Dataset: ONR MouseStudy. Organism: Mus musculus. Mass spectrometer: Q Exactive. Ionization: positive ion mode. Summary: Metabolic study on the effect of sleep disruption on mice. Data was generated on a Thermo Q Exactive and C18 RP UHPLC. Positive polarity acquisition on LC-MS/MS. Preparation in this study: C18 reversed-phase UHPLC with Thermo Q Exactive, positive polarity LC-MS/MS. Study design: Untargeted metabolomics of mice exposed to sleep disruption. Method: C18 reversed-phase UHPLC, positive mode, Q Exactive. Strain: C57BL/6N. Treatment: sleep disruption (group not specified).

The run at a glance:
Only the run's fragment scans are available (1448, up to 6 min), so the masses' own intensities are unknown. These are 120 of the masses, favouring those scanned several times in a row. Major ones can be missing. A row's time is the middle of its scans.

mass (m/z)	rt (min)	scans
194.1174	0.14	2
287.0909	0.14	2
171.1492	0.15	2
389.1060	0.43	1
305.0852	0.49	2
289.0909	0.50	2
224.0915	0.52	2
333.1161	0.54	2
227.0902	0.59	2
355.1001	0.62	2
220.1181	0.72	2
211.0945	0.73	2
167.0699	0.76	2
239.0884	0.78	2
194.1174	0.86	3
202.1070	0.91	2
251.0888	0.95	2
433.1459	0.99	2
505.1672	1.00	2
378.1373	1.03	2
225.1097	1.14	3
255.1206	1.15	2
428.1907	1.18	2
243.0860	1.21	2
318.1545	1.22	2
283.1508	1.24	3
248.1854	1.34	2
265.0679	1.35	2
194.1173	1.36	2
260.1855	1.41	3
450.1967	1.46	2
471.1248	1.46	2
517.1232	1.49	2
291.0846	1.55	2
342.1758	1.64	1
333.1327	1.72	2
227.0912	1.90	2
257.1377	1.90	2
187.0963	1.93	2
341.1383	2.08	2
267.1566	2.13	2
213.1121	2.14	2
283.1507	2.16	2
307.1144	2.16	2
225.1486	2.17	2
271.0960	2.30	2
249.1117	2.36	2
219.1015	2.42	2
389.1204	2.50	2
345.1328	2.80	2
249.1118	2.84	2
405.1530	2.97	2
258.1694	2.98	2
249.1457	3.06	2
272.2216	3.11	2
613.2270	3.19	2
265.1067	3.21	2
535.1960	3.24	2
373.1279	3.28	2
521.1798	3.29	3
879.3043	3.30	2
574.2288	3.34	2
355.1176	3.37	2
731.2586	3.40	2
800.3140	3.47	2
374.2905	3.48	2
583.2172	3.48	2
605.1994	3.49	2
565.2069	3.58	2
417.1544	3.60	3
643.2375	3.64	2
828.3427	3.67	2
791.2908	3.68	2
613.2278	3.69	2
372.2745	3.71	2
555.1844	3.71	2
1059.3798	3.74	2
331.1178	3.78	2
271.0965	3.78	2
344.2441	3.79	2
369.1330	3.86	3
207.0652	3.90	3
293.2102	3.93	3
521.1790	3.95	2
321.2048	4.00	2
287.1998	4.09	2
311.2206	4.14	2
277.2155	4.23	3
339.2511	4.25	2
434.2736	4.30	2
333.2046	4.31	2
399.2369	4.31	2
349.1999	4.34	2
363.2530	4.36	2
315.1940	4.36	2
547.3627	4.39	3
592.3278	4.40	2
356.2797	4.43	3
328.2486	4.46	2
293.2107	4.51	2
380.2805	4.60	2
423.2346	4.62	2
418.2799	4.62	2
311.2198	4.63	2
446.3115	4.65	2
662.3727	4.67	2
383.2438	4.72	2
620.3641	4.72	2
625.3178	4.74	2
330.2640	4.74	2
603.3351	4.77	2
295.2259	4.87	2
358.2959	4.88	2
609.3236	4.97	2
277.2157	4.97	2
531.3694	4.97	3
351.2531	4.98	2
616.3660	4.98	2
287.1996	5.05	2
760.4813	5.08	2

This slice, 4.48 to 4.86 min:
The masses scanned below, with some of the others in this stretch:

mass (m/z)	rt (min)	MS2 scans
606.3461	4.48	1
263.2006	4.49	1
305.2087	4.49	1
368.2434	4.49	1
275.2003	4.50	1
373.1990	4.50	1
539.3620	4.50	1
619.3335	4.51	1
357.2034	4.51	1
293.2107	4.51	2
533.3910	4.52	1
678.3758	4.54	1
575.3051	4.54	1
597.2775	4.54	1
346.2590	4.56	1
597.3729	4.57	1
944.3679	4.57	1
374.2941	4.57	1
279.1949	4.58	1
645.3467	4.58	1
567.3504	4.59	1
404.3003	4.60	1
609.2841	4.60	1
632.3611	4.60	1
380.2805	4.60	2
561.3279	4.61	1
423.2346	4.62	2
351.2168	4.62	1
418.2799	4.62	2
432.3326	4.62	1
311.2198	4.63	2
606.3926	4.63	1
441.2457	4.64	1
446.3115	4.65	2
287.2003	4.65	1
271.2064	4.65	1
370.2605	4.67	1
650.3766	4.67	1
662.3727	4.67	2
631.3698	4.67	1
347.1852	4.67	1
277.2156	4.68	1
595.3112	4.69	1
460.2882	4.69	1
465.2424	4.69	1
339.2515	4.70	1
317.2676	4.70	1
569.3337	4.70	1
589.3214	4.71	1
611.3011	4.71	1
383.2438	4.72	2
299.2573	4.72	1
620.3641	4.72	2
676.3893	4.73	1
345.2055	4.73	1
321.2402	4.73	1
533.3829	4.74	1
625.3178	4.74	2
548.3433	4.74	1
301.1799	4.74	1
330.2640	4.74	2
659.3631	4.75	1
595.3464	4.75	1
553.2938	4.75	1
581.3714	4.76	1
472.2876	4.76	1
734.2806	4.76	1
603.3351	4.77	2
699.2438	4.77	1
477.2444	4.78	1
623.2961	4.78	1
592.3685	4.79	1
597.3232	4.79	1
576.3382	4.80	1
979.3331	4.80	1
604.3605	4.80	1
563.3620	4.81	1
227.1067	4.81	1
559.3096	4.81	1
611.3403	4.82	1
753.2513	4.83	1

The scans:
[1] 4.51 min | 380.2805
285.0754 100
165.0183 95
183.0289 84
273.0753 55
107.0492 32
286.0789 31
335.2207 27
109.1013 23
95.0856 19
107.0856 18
C22H38NO4+; most likely C22H34O4 as [M+NH4]+. No structure assigned. This scan alone may not settle the call. (p = 0.81).
Peak assignments: 335.2207 = C20H31O4+ (C2H7N lost) | 165.0183 = C8H5O4+ | 109.1013 = C8H13+ | 107.0856 = C8H11+ | 107.0492 = C7H7O+ | 95.0856 = C7H11+

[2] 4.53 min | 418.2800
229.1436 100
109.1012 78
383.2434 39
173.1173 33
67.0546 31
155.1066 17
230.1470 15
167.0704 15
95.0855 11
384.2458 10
Tentative composition C21H40NO7+. (p = 0.56).
Peak assignments: 383.2434 = C21H35O6+ (H2O + NH3 lost) | 229.1436 = C12H21O4+ | 173.1173 = C9H17O3+ | 167.0704 = C9H11O3+ | 155.1066 = C9H15O2+ | 109.1012 = C8H13+ | 95.0855 = C7H11+ | 67.0546 = C5H7+

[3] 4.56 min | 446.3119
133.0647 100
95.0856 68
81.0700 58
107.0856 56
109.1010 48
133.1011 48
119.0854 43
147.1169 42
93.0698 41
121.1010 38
C23H44NO7+; most likely C23H40O7 as [M+NH4]+. No structure assigned. This scan alone may not settle the call. (p = 0.88).
Peak assignments: 147.1169 = C11H15+ | 133.1011 = C10H13+ | 133.0647 = C9H9O+ | 121.1010 = C9H13+ | 119.0854 = C9H11+ | 109.1010 = C8H13+ | 107.0856 = C8H11+ | 95.0856 = C7H11+ | 93.0698 = C7H9+ | 81.0700 = C6H9+

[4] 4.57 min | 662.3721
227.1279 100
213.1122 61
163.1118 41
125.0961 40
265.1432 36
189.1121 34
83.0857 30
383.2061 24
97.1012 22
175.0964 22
Tentative composition C32H56NO13+. (p = 0.78).
Peak assignments: 383.2061 = C20H31O7+ | 265.1432 = C15H21O4+ | 227.1279 = C12H19O4+ | 213.1122 = C11H17O4+ | 189.1121 = C9H17O4+ | 175.0964 = C8H15O4+ | 163.1118 = C11H15O+ | 125.0961 = C8H13O+ | 97.1012 = C7H13+ | 83.0857 = C6H11+

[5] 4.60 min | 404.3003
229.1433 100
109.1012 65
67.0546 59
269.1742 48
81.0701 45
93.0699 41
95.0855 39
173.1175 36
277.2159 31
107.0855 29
C21H42NO6+; most likely C21H38O6 as [M+NH4]+. No structure assigned. (p = 0.97).
Peak assignments: 277.2159 = C18H29O2+ | 229.1433 = C12H21O4+ | 173.1175 = C9H17O3+ | 109.1012 = C8H13+ | 107.0855 = C8H11+ | 95.0855 = C7H11+ | 93.0699 = C7H9+ | 81.0701 = C6H9+ | 67.0546 = C5H7+

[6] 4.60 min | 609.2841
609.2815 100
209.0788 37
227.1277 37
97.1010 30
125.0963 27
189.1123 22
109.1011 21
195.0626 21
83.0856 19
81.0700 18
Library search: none. Formula: undetermined. By mass alone: 125.0963 C8H13O+, 109.1011 C8H13+, 97.1010 C7H13+, 83.0856 C6H11+, 81.0700 C6H9+.

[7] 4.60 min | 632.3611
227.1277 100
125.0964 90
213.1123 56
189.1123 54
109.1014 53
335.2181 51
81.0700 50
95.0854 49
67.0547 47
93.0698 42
Tentative composition C31H54NO12+. (p = 0.56).
Peak assignments: 227.1277 = C12H19O4+ | 213.1123 = C11H17O4+ | 189.1123 = C9H17O4+ | 125.0964 = C8H13O+ | 109.1014 = C8H13+ | 95.0854 = C7H11+ | 93.0698 = C7H9+ | 81.0700 = C6H9+ | 67.0547 = C5H7+

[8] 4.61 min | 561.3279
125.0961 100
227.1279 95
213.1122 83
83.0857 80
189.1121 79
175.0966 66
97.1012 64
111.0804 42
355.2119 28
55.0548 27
Tentative composition C28H49O11+.
Peak assignments: 355.2119 = C19H31O6+ | 227.1279 = C12H19O4+ | 213.1122 = C11H17O4+ | 189.1121 = C9H17O4+ | 175.0966 = C8H15O4+ | 125.0961 = C8H13O+ | 111.0804 = C7H11O+ | 97.1012 = C7H13+ | 83.0857 = C6H11+ | 55.0548 = C4H7+

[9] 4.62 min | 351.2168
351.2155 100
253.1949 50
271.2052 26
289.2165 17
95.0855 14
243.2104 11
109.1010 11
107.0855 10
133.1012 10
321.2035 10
Tentative composition C20H31O5+. This scan alone may not settle the call. (p = 0.84).
Peak assignments: 351.2155 = precursor | 289.2165 = C19H29O2+ (CH2O3 lost) | 271.2052 = C19H27O+ (CH4O4 lost) | 253.1949 = C19H25+ | 243.2104 = C18H27+ | 133.1012 = C10H13+ | 109.1010 = C8H13+ | 107.0855 = C8H11+ | 95.0855 = C7H11+

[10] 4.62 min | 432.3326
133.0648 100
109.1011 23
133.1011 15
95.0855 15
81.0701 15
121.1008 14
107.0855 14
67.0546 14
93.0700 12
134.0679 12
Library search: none. Tentative formulas, best first: C23H46NO6+, score 0.53. If C23H46NO6+: fragment formulas: 133.1011 C10H13+, 133.0648 C9H9O+, 121.1008 C9H13+, 109.1011 C8H13+, 107.0855 C8H11+, 95.0855 C7H11+, 93.0700 C7H9+, 81.0701 C6H9+, 67.0546 C5H7+.

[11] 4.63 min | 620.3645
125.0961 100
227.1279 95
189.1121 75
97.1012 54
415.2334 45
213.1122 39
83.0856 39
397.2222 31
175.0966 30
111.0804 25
Tentative composition C30H54NO12+.
Peak assignments: 415.2334 = C21H35O8+ | 397.2222 = C21H33O7+ | 227.1279 = C12H19O4+ | 213.1122 = C11H17O4+ | 189.1121 = C9H17O4+ | 175.0966 = C8H15O4+ | 125.0961 = C8H13O+ | 111.0804 = C7H11O+ | 97.1012 = C7H13+ | 83.0856 = C6H11+

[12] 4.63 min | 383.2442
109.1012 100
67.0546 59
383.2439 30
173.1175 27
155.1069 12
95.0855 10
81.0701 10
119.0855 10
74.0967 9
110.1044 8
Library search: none. Tentative formulas, best first: C21H35O6+, score 0.24; C22H31N4O2+, score 0.10. By mass alone: 173.1175 C9H17O3+, 155.1069 C9H15O2+, 119.0855 C9H11+, 109.1012 C8H13+, 95.0855 C7H11+, 81.0701 C6H9+, 74.0967 C4H12N+, 67.0546 C5H7+.

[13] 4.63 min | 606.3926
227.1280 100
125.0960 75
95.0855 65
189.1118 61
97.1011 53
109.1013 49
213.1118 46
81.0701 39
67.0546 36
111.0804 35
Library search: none. Formula: undetermined. By mass alone: 109.1013 C8H13+, 97.1011 C7H13+, 95.0855 C7H11+, 81.0701 C6H9+, 67.0546 C5H7+.

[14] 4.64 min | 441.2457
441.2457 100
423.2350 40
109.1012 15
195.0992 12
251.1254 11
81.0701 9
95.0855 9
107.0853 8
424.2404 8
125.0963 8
Tentative composition C21H38NaO8+. (p = 0.52).
Peak assignments: 441.2457 = precursor | 423.2350 = C21H36NaO7+ (H2O lost) | 251.1254 = C12H20NaO4+ | 195.0992 = C9H16NaO3+ | 125.0963 = C8H13O+ | 109.1012 = C8H13+ | 107.0853 = C8H11+ | 95.0855 = C7H11+ | 81.0701 = C6H9+

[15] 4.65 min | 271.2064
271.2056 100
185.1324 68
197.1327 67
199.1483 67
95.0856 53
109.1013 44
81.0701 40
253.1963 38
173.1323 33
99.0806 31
Composition C19H27O+; not identified further. (p = 1.00).
Peak assignments: 271.2056 = precursor | 253.1963 = C19H25+ (H2O lost) | 199.1483 = C15H19+ (C4H8O lost) | 197.1327 = C15H17+ (C4H10O lost) | 185.1324 = C14H17+ (C5H10O lost) | 173.1323 = C13H17+ (C6H10O lost) | 109.1013 = C8H13+ | 99.0806 = C6H11O+ | 95.0856 = C7H11+ | 81.0701 = C6H9+

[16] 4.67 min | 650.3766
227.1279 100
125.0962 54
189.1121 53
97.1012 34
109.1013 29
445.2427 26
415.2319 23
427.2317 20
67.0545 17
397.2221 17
Tentative composition C31H56NO13+.
Peak assignments: 445.2427 = C22H37O9+ | 427.2317 = C22H35O8+ | 415.2319 = C21H35O8+ | 397.2221 = C21H33O7+ | 227.1279 = C12H19O4+ | 189.1121 = C9H17O4+ | 125.0962 = C8H13O+ | 109.1013 = C8H13+ | 97.1012 = C7H13+ | 67.0545 = C5H7+

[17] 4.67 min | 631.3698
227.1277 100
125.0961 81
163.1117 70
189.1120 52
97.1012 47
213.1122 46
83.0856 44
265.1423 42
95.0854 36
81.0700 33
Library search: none. Tentative formulas, best first: C32H55O12+, score 0.25. By mass alone: 97.1012 C7H13+, 95.0854 C7H11+, 83.0856 C6H11+, 81.0700 C6H9+.

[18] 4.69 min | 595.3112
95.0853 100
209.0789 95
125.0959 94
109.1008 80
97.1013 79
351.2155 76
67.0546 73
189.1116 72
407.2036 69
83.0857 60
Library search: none. Formula: undetermined. By mass alone: 109.1008 C8H13+, 97.1013 C7H13+, 95.0853 C7H11+, 83.0857 C6H11+, 67.0546 C5H7+.

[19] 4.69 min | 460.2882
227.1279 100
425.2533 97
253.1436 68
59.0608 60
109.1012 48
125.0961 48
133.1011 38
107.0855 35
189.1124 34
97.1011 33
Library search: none. Tentative formulas, best first: C23H42NO8+, score 0.15. Neutral losses: H2O + NH3 to 425.2533. By mass alone: 133.1011 C10H13+, 109.1012 C8H13+, 107.0855 C8H11+, 97.1011 C7H13+, 59.0608 C2H7N2+.

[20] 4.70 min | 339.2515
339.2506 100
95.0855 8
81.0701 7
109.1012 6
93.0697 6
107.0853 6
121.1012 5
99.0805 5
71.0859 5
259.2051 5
Composition C20H35O4+; not identified further. (p = 1.00).
Ranked candidates for C20H34O4 [M+H]+: aphidicolin, CC1(CO)C(O)CCC2(C)C1CCC1CC3CC12CCC3(O)CO 0.14 | not listed 0.86
Peak assignments: 339.2506 = precursor | 259.2051 = C18H27O+ | 121.1012 = C9H13+ | 109.1012 = C8H13+ | 107.0853 = C8H11+ | 99.0805 = C6H11O+ | 95.0855 = C7H11+ | 93.0697 = C7H9+ | 81.0701 = C6H9+ | 71.0859 = C5H11+

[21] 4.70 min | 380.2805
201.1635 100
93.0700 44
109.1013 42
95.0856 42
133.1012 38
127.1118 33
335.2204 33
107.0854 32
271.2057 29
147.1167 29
Tentative composition C22H38NO4+. (p = 0.63).
Peak assignments: 335.2204 = C20H31O4+ (C2H7N lost) | 271.2057 = C19H27O+ | 201.1635 = C15H21+ | 147.1167 = C11H15+ | 133.1012 = C10H13+ | 127.1118 = C8H15O+ | 109.1013 = C8H13+ | 107.0854 = C8H11+ | 95.0856 = C7H11+ | 93.0700 = C7H9+

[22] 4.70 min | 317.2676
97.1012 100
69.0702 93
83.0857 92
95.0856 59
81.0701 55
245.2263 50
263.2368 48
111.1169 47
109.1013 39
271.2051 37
[M+H]+ of C18H36O4; probably 9,10-Dihydroxystearic acid, CCCCCCCCC(O)C(O)CCCCCCCC(=O)O or a near isomer. (p = 0.83). Likely class: Fatty Acyls.
Peak assignments: 263.2368 = C18H31O+ (3 H2O lost) | 245.2263 = C18H29+ | 111.1169 = C8H15+ | 109.1013 = C8H13+ | 97.1012 = C7H13+ | 95.0856 = C7H11+ | 83.0857 = C6H11+ | 81.0701 = C6H9+ | 69.0702 = C5H9+

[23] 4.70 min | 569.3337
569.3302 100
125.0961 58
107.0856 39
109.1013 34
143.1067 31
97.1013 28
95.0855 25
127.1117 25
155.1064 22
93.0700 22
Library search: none. Tentative formulas, best first: C30H49O10+, score 0.27. By mass alone: 109.1013 C8H13+, 107.0856 C8H11+, 97.1013 C7H13+, 95.0855 C7H11+, 93.0700 C7H9+.

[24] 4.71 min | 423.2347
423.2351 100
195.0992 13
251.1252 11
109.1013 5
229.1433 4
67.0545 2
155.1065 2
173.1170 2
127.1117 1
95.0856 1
C21H36NaO7+; most likely C21H36O7 as [M+Na]+. No structure assigned. (p = 0.84).
Peak assignments: 423.2351 = precursor | 251.1252 = C12H20NaO4+ | 229.1433 = C12H21O4+ | 195.0992 = C9H16NaO3+ | 173.1170 = C9H17O3+ | 155.1065 = C9H15O2+ | 127.1117 = C8H15O+ | 109.1013 = C8H13+ | 95.0856 = C7H11+ | 67.0545 = C5H7+

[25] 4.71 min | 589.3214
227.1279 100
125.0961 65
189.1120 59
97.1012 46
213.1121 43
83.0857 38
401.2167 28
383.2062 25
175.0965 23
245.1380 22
Tentative composition C29H49O12+.
Peak assignments: 401.2167 = C20H33O8+ | 383.2062 = C20H31O7+ | 245.1380 = C12H21O5+ | 227.1279 = C12H19O4+ | 213.1121 = C11H17O4+ | 189.1120 = C9H17O4+ | 175.0965 = C8H15O4+ | 125.0961 = C8H13O+ | 97.1012 = C7H13+ | 83.0857 = C6H11+

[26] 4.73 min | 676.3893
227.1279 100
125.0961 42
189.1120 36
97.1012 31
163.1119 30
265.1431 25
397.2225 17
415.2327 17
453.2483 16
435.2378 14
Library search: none. Tentative formulas, best first: C33H58NO13+, score 0.39. By mass alone: 97.1012 C7H13+.

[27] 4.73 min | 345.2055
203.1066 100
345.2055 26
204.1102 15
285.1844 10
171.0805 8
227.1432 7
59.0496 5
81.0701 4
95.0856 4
C21H29O4+; most likely C21H28O4 as [M+H]+. No structure assigned. (p = 0.93).
Ranked candidates for C21H28O4 [M+H]+: Methyl 15-hydroxy-7-oxodehydroabietate, COC(=O)C1(C)CCCC2(C)c3ccc(C(C)(C)O)cc3C(=O)CC12 0.38 | COC(=O)C1(C)CCCC2(C)c3cc(OC)c(C(C)=O)cc3CCC12 0.27 | COC(=O)C1(C)CCCC2(C)c3cc(O)c(C(C)C)cc3C(=O)CC12 0.05 | not listed 0.30
Peak assignments: 345.2055 = precursor | 285.1844 = C19H25O2+ (C2H4O2 lost) | 227.1432 = C16H19O+ | 203.1066 = C13H15O2+ | 171.0805 = C12H11O+ | 95.0856 = C7H11+ | 81.0701 = C6H9+ | 59.0496 = C3H7O+

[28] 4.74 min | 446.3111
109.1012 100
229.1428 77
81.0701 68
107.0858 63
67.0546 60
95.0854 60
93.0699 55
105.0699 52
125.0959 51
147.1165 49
C23H44NO7+; most likely C23H40O7 as [M+NH4]+. No structure assigned. (p = 0.96).
Peak assignments: 229.1428 = C12H21O4+ | 147.1165 = C11H15+ | 125.0959 = C8H13O+ | 109.1012 = C8H13+ | 107.0858 = C8H11+ | 105.0699 = C8H9+ | 95.0854 = C7H11+ | 93.0699 = C7H9+ | 81.0701 = C6H9+ | 67.0546 = C5H7+

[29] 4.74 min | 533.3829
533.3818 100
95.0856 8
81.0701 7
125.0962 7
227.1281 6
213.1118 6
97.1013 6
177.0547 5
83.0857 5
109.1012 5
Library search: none. Tentative formulas, best first: C32H53O6+, score 0.73. The first would be C32H52O6 as [M+H]+. If C32H53O6+: fragments: 227.1281 C12H19O4+, 213.1118 C11H17O4+, 177.0547 C10H9O3+, 125.0962 C8H13O+, 109.1012 C8H13+, 97.1013 C7H13+, 95.0856 C7H11+, 83.0857 C6H11+, 81.0701 C6H9+.

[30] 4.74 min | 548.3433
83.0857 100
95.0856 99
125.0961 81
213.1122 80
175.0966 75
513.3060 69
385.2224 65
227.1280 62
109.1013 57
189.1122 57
Tentative composition C27H50NO10+.
Peak assignments: 513.3060 = C27H45O9+ (H2O + NH3 lost) | 385.2224 = C20H33O7+ | 227.1280 = C12H19O4+ | 213.1122 = C11H17O4+ | 189.1122 = C9H17O4+ | 175.0966 = C8H15O4+ | 125.0961 = C8H13O+ | 109.1013 = C8H13+ | 95.0856 = C7H11+ | 83.0857 = C6H11+

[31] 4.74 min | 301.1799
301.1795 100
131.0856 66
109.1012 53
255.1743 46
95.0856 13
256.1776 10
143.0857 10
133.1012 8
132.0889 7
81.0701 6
Composition C19H25O3+; not identified further. (p = 1.00).
Peak assignments: 301.1795 = precursor | 255.1743 = C18H23O+ (CH2O2 lost) | 143.0857 = C11H11+ | 133.1012 = C10H13+ | 131.0856 = C10H11+ | 109.1012 = C8H13+ | 95.0856 = C7H11+ | 81.0701 = C6H9+

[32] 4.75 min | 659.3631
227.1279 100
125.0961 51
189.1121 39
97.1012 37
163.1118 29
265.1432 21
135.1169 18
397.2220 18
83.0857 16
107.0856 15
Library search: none. Tentative formulas, best first: C33H55O13+, score 0.51. The first would be C33H54O13 as [M+H]+. If C33H55O13+: assigned product ions: 397.2220 C21H33O7+, 265.1432 C15H21O4+, 227.1279 C12H19O4+, 189.1121 C9H17O4+, 163.1118 C11H15O+, 135.1169 C10H15+, 125.0961 C8H13O+, 107.0856 C8H11+, 97.1012 C7H13+, 83.0857 C6H11+.

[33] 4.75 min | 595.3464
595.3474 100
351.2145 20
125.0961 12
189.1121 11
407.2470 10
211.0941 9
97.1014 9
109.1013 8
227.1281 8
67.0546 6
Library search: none. Formula: undetermined. By mass alone: 109.1013 C8H13+, 97.1014 C7H13+, 67.0546 C5H7+.

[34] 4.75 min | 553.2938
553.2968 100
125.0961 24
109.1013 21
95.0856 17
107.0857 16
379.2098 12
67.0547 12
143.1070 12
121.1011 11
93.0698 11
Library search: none. Tentative formulas, best first: C28H45N2O7S+, score 0.09. By mass alone: 143.1070 C8H15O2+, 121.1011 C9H13+, 109.1013 C8H13+, 107.0857 C8H11+, 95.0856 C7H11+, 93.0698 C7H9+, 67.0547 C5H7+.

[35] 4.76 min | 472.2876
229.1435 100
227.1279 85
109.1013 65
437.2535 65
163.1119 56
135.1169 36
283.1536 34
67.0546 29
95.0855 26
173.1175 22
C24H42NO8+; most likely C24H38O8 as [M+NH4]+. No structure assigned. (p = 0.92).
Peak assignments: 437.2535 = C24H37O7+ (H2O + NH3 lost) | 283.1536 = C15H23O5+ | 229.1435 = C12H21O4+ | 227.1279 = C12H19O4+ | 173.1175 = C9H17O3+ | 163.1119 = C11H15O+ | 135.1169 = C10H15+ | 109.1013 = C8H13+ | 95.0855 = C7H11+ | 67.0546 = C5H7+

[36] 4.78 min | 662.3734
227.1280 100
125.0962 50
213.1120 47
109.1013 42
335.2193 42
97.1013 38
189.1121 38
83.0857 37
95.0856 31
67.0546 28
Tentative composition C32H56NO13+. (p = 0.78).
Peak assignments: 227.1280 = C12H19O4+ | 213.1120 = C11H17O4+ | 189.1121 = C9H17O4+ | 125.0962 = C8H13O+ | 109.1013 = C8H13+ | 97.1013 = C7H13+ | 95.0856 = C7H11+ | 83.0857 = C6H11+ | 67.0546 = C5H7+

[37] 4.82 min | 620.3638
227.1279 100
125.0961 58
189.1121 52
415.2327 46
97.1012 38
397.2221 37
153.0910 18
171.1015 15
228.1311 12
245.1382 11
Tentative composition C30H54NO12+.
Peak assignments: 415.2327 = C21H35O8+ | 397.2221 = C21H33O7+ | 245.1382 = C12H21O5+ | 227.1279 = C12H19O4+ | 189.1121 = C9H17O4+ | 171.1015 = C9H15O3+ | 153.0910 = C9H13O2+ | 125.0961 = C8H13O+ | 97.1012 = C7H13+

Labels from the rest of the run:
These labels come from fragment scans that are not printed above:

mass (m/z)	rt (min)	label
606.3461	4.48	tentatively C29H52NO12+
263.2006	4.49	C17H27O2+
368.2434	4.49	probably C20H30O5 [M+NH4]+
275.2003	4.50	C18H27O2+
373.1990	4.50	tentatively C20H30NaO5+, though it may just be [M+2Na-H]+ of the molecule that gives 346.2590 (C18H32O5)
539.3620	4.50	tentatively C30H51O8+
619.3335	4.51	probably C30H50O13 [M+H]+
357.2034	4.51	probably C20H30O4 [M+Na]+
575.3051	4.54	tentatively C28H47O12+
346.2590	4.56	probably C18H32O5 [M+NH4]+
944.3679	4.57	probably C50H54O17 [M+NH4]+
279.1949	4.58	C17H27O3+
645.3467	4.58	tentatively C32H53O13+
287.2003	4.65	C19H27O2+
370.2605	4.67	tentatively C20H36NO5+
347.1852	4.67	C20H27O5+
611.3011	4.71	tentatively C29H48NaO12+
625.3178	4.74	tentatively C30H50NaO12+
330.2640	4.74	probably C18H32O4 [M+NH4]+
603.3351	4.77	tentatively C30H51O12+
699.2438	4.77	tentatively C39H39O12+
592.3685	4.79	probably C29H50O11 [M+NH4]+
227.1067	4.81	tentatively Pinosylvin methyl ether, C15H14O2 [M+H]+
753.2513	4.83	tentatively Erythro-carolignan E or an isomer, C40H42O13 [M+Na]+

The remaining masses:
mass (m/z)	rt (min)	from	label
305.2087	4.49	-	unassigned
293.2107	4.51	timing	probably [M+H-2H2O]+ of the molecule that gives 346.2590 (C18H32O5)
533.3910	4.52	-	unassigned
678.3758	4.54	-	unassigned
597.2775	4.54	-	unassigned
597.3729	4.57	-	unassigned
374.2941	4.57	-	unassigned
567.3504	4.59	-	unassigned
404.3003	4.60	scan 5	probably C21H38O6 [M+NH4]+
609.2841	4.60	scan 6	unassigned
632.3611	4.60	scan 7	tentatively C31H54NO12+
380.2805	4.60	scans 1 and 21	probably C22H34O4 [M+NH4]+
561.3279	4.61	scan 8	tentatively C28H49O11+
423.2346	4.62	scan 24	probably C21H36O7 [M+Na]+
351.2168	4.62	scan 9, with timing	tentatively C20H31O5+, though it may just be [M+Na]+ of the molecule that gives 346.2590 (C18H32O5)
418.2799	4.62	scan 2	tentatively C21H40NO7+
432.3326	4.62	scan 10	unassigned
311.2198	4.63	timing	probably [M+H-H2O]+ of the molecule that gives 346.2590 (C18H32O5)
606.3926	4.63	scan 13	unassigned
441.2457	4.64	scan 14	tentatively C21H38NaO8+
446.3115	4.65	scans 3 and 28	probably C23H40O7 [M+NH4]+
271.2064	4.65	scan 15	C19H27O+
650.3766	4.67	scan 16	tentatively C31H56NO13+
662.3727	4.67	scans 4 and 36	tentatively C32H56NO13+
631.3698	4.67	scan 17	unassigned
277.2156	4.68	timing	probably [M+H-2H2O]+ of the molecule that gives 330.2640 (C18H32O4)
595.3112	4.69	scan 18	unassigned
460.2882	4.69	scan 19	unassigned
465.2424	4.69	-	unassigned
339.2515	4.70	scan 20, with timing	C20H35O4+, though it may just be [M+Na]+ of the molecule that gives 317.2676 (likely 9,10-Dihydroxystearic acid or an isomer)
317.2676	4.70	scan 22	likely 9,10-Dihydroxystearic acid or an isomer, C18H36O4 [M+H]+
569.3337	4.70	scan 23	unassigned
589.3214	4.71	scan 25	tentatively C29H49O12+
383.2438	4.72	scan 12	unassigned
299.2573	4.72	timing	probably [M+H-H2O]+ of the molecule that gives 317.2676 (likely 9,10-Dihydroxystearic acid or an isomer)
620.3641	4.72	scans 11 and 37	tentatively C30H54NO12+
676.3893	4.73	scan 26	unassigned
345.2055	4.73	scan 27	probably C21H28O4 [M+H]+
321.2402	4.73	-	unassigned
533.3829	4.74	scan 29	unassigned
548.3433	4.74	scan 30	tentatively C27H50NO10+
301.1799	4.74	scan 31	C19H25O3+
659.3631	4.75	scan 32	unassigned
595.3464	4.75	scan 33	unassigned
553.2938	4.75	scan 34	unassigned
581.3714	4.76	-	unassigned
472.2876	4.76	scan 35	probably C24H38O8 [M+NH4]+
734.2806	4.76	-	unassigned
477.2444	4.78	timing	probably [M+Na]+ of the molecule that gives 472.2876 (C24H38O8)
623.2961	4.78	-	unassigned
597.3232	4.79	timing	probably [M+Na]+ of the molecule that gives 592.3685 (C29H50O11)
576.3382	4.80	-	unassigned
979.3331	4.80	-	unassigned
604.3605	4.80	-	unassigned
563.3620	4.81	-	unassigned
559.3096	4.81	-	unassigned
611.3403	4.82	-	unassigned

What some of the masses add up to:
- At 4.56 min, 3 masses probably come from one molecule, C18H32O5: 346.2590 [M+NH4]+, 311.2198 [M+H-H2O]+ and 293.2107 [M+H-2H2O]+.
- At 4.70 min, 2 masses probably come from one molecule, likely 9,10-Dihydroxystearic acid or an isomer (C18H36O4): 317.2676 [M+H]+ and 299.2573 [M+H-H2O]+.
- At 4.74 min, 2 masses probably come from one molecule, C18H32O4: 330.2640 [M+NH4]+ and 277.2156 [M+H-2H2O]+.
- At 4.76 min, 2 masses probably come from one molecule, C24H38O8: 472.2876 [M+NH4]+ and 477.2444 [M+Na]+.
- At 4.79 min, 2 masses probably come from one molecule, C29H50O11: 592.3685 [M+NH4]+ and 597.3232 [M+Na]+.